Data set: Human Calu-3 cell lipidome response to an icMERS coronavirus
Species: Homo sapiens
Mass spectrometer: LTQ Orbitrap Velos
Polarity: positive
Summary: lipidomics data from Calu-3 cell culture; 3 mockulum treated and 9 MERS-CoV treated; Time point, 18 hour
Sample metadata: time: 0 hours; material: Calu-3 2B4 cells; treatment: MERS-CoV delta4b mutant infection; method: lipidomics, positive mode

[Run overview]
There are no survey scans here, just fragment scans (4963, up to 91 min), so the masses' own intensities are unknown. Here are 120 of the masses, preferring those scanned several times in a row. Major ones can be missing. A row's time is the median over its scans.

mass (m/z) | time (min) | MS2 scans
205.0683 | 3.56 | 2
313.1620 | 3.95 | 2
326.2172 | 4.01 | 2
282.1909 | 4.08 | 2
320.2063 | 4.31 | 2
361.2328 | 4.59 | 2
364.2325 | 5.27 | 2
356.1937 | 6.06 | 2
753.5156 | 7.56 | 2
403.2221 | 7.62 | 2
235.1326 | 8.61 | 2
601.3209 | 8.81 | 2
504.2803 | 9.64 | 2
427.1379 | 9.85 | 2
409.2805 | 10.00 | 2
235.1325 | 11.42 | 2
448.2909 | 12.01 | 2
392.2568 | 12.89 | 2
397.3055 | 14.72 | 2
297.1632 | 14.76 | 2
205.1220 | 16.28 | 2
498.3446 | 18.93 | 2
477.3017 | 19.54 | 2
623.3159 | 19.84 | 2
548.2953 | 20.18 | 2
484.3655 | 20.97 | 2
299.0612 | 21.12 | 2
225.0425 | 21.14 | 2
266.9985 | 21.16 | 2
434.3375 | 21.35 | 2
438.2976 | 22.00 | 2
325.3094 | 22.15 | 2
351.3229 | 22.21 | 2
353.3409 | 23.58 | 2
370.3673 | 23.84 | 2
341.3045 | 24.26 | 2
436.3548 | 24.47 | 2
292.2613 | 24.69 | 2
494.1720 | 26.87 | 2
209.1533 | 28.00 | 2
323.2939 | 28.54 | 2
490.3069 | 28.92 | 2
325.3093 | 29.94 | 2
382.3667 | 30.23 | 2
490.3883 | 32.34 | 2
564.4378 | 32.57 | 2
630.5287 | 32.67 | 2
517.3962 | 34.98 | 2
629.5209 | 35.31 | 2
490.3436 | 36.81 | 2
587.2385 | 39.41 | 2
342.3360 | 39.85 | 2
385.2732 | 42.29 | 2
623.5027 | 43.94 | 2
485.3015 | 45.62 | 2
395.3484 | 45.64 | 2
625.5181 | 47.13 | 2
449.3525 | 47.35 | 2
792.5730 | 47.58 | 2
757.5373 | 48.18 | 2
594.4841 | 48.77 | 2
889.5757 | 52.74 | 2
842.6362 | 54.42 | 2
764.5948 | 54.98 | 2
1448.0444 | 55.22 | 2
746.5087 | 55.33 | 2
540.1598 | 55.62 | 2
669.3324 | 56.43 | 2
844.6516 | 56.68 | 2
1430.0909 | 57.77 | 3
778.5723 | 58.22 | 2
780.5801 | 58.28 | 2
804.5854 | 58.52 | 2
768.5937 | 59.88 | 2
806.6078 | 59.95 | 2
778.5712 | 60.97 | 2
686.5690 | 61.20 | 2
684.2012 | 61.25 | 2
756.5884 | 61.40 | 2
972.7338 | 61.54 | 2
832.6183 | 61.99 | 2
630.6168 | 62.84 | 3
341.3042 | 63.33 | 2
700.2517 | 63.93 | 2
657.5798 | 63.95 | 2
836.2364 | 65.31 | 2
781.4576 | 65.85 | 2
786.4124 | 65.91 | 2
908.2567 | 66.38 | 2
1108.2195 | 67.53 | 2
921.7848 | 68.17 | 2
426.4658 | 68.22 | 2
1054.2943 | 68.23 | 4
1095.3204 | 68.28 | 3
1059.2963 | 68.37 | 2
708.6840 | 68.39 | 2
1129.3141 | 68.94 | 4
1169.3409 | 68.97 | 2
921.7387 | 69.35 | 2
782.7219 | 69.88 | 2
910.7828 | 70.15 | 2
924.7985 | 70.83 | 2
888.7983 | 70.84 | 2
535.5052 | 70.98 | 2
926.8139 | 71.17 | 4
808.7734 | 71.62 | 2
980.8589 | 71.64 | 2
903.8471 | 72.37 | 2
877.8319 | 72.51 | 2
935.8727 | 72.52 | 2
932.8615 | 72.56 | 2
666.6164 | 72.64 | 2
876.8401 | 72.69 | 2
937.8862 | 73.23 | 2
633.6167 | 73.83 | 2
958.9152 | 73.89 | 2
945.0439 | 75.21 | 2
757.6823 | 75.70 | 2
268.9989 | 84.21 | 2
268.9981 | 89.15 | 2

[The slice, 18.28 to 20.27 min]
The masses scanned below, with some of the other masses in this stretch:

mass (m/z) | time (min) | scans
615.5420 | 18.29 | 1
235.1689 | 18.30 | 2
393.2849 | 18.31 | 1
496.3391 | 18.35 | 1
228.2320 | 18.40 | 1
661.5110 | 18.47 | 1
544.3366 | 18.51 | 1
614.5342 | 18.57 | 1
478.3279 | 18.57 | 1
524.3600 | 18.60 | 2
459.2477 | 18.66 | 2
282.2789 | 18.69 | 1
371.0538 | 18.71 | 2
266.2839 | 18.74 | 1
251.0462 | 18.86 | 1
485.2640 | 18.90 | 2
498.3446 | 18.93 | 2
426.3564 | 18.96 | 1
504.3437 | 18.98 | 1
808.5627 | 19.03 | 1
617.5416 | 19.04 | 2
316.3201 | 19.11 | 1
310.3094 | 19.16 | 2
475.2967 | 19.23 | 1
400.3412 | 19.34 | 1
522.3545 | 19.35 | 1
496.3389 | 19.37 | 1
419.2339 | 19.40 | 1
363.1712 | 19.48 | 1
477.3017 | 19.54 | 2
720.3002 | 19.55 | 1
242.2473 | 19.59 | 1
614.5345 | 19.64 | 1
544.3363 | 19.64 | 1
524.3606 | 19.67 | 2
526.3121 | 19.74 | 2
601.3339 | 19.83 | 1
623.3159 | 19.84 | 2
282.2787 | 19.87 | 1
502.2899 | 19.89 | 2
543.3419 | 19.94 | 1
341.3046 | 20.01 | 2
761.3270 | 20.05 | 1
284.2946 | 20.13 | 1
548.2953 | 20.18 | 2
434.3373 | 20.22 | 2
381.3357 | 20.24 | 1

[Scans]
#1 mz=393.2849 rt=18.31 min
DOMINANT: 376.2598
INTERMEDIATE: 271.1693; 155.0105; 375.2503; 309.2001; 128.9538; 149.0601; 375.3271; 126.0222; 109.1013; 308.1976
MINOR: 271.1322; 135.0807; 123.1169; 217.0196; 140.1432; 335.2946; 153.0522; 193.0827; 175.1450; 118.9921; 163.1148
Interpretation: Candidate ion formulas, none certain: C21H37N4O3+, score 0.85. If right, neutral C21H36N4O3, [M+H]+. Under C21H37N4O3+: peaks explained: 376.2598 C21H34N3O3+, 308.1976 C16H26N3O3+, 271.1693 C18H23O2+, 175.1450 C8H19N2O2+, 149.0601 C9H9O2+, 140.1432 C9H18N+, 135.0807 C9H11O+, 123.1169 C9H15+, 109.1013 C8H13+. Neutral losses: NH3 to 376.2598.

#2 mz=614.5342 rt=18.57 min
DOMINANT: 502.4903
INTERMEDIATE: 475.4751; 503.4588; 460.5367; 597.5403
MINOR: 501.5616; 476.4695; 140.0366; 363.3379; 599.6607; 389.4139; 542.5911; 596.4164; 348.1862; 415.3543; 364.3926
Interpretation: Likely inorganic or metal-containing ion. A better scan would help confirm this.

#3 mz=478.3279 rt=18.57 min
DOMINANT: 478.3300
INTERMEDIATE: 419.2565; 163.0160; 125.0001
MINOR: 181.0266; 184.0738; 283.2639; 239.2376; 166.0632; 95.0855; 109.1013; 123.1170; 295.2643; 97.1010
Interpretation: Probably LPC O-16:2, C24H48NO6P, as [M+H]+.
Annotated peaks: 478.3300 = C24H49NO6P+ precursor | 419.2565 = C21H40O6P+ loss of C3H9N | 283.2639 = C18H35O2+ loss of C6H14NO4P | 239.2376 = C16H31O+ | 184.0738 = C5H15NO4P+ | 181.0266 = C5H10O5P+ | 166.0632 = C5H13NO3P+ | 163.0160 = C5H8O4P+ | 125.0001 = C2H6O4P+ | 109.1013 = C8H13+ | 95.0855 = C7H11+

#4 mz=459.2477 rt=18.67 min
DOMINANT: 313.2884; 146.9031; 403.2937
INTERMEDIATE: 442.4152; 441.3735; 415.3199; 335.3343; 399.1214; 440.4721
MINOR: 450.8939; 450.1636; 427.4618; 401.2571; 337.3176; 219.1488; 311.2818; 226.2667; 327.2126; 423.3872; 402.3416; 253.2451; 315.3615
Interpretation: Ion formula probably C21H41NaO7P+. A better scan would help confirm this. Some main peaks are unassigned, so the spectrum may be mixed.

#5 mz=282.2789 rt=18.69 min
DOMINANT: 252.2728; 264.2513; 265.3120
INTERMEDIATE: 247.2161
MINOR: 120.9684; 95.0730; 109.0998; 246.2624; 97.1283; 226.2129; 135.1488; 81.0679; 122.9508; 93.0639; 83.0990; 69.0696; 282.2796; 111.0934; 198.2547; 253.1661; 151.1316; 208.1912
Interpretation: Ion formula probably C18H36NO+. A better scan would help confirm this. Some main peaks are unassigned, so the spectrum may be mixed.

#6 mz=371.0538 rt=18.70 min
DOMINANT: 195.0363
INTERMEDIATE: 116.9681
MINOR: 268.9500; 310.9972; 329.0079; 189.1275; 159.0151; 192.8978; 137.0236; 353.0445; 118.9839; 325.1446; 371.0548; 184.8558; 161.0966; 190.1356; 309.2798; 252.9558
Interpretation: Likely metal adduct ion.

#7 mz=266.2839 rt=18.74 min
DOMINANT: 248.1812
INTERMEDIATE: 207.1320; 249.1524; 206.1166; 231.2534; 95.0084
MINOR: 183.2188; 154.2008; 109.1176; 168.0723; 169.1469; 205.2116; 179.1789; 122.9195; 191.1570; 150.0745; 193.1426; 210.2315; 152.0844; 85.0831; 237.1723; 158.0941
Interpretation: Ion formula probably C18H36N+. A better scan would help confirm this. Some main peaks are unassigned, so the spectrum may be mixed.

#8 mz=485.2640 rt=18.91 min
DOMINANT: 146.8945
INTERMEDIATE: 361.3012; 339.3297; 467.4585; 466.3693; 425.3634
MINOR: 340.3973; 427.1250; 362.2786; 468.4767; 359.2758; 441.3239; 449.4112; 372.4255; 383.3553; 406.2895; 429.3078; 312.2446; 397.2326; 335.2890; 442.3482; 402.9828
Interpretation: Ion formula probably C23H43NaO7P+. A better scan would help confirm this. Some main peaks are unassigned, so the spectrum may be mixed.

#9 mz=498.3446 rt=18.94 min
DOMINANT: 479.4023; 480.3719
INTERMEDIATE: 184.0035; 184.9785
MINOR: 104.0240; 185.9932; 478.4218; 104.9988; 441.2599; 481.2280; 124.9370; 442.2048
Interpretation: Ion formula probably C24H51NO7P+. The selected precursor is its M+2 isotope peak.

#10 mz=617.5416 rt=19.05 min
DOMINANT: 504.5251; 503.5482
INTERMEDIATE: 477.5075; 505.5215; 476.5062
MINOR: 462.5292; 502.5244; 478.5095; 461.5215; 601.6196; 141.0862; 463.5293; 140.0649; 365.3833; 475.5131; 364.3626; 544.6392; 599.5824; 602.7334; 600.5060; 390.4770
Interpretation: Likely inorganic or metal-containing ion.

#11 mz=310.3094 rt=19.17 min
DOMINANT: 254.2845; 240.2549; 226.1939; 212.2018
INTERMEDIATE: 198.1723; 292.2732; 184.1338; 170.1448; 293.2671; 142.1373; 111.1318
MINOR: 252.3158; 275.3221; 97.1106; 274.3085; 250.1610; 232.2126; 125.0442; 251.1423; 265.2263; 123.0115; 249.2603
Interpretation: Ion formula probably C20H40NO+. Some main peaks are unassigned, so the spectrum may be mixed.

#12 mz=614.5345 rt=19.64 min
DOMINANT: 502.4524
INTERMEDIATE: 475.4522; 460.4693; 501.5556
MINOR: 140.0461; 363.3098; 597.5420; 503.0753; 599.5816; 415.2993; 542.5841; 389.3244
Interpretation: Ion formula probably C36H72NO6+. A better scan would help confirm this. Some main peaks are unassigned, so the spectrum may be mixed.

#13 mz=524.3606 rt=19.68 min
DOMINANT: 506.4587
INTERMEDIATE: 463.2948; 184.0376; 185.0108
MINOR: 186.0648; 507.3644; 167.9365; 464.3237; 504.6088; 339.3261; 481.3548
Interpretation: Ion formula probably C26H53NO7P+. The selected precursor is its M+2 isotope peak.

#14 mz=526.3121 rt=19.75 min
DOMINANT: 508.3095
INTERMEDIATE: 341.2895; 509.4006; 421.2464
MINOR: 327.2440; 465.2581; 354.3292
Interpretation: Ion formula probably C24H49NO9P+. A better scan would help confirm this. Some main peaks are unassigned, so the spectrum may be mixed.

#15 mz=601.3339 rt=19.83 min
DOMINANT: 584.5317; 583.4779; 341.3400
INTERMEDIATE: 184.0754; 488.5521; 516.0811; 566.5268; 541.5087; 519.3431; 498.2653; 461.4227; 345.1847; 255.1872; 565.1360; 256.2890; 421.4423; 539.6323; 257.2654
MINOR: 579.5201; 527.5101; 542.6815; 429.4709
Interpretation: Ion formula probably C27H54O12P+. A better scan would help confirm this. Some main peaks are unassigned, so the spectrum may be mixed.

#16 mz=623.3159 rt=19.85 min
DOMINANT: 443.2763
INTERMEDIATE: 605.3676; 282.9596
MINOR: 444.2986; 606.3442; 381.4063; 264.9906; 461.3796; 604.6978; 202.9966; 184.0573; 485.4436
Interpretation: A weak lead: LPI 18:0, C27H53O12P, [M+Na]+. A better scan would help confirm this.

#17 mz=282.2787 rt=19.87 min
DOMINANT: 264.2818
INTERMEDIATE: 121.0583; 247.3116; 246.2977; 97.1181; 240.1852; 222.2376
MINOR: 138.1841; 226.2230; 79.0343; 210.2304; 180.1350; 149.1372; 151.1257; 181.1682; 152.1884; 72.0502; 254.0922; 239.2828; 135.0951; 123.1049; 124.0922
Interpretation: Ion formula probably C18H36NO+. Some main peaks are unassigned, so the spectrum may be mixed.

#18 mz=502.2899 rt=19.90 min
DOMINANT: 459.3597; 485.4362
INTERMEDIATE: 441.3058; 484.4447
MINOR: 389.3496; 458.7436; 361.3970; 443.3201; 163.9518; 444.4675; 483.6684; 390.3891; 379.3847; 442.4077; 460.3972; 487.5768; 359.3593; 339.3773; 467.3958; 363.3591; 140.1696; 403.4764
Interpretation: The ion is C23H46NNaO7P+. A better scan would help confirm this. Some main peaks are unassigned, so the spectrum may be mixed.

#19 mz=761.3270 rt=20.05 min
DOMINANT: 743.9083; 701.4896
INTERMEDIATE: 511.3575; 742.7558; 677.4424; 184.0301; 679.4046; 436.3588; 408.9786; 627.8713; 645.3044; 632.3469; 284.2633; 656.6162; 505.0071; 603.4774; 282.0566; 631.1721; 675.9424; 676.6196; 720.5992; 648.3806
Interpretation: No annotation.

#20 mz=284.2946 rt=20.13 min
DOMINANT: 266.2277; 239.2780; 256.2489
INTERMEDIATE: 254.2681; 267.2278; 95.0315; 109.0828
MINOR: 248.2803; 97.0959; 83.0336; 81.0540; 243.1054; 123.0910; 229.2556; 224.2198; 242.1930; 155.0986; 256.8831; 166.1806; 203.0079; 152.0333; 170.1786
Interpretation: Ion formula probably C18H38NO+. Some main peaks are unassigned, so the spectrum may be mixed.

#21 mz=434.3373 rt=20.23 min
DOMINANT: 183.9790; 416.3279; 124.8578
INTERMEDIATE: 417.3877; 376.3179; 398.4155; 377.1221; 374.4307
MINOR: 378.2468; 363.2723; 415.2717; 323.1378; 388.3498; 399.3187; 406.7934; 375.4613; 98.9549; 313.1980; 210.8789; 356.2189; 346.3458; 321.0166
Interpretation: The ion is C23H49NO4P+. A better scan would help confirm this.

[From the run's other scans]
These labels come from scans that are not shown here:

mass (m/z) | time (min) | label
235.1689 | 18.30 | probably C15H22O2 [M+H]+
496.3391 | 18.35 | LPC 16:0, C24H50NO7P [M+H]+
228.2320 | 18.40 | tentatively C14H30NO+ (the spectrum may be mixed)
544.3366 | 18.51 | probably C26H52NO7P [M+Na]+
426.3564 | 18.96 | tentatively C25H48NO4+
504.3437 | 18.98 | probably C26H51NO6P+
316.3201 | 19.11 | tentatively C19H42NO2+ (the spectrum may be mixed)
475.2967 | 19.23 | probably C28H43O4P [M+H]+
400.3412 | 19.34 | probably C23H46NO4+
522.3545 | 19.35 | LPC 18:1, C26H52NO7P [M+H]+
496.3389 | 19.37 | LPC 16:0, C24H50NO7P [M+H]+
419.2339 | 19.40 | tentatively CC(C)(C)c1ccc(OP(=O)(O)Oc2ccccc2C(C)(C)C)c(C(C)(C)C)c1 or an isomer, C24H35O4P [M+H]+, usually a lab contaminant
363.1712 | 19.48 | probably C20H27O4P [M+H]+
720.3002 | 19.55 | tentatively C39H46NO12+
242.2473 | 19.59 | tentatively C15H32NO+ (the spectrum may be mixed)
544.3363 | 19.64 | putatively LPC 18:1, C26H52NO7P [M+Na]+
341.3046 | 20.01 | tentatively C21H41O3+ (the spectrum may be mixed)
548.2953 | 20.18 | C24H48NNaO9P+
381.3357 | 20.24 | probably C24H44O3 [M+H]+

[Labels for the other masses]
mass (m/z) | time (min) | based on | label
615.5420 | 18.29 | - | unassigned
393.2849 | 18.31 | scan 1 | unassigned
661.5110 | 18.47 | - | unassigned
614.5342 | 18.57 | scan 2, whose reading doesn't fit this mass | unassigned
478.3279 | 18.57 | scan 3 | likely LPC O-16:2, C24H48NO6P [M+H]+
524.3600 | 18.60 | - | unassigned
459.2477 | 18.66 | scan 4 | tentatively C21H41NaO7P+ (the spectrum may be mixed)
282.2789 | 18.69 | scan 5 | tentatively C18H36NO+ (the spectrum may be mixed)
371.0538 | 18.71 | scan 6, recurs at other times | probably a metal adduct ion (perhaps background, or a peak's tail)
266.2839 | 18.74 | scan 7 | tentatively C18H36N+ (the spectrum may be mixed)
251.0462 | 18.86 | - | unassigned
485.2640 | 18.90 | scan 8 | tentatively C23H43NaO7P+ (the spectrum may be mixed)
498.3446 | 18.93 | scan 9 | perhaps an isotope peak of C24H51NO7P+
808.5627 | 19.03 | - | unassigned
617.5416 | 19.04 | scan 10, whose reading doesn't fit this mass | unassigned
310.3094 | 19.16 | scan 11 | tentatively C20H40NO+ (the spectrum may be mixed)
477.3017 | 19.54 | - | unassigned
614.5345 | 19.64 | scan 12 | tentatively C36H72NO6+ (the spectrum may be mixed)
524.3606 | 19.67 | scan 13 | perhaps an isotope peak of C26H53NO7P+
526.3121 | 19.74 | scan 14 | tentatively C24H49NO9P+ (the spectrum may be mixed)
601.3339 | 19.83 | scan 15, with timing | probably [M+H]+ of the molecule that gives 623.3159 (tentatively LPI 18:0)
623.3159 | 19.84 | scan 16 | tentatively LPI 18:0, C27H53O12P [M+Na]+
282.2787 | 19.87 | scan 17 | tentatively C18H36NO+ (the spectrum may be mixed)
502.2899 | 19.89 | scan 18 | probably C23H46NNaO7P+ (the spectrum may be mixed)
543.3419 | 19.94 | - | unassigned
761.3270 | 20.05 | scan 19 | unassigned
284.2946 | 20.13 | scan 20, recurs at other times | tentatively C18H38NO+ (the spectrum may be mixed) (perhaps background, or a peak's tail)
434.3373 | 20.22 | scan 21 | probably C23H49NO4P+

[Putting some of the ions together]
- At 19.84 min, 2 masses probably come from one molecule, tentatively LPI 18:0 (C27H53O12P): 623.3159 [M+Na]+ and 601.3339 [M+H]+.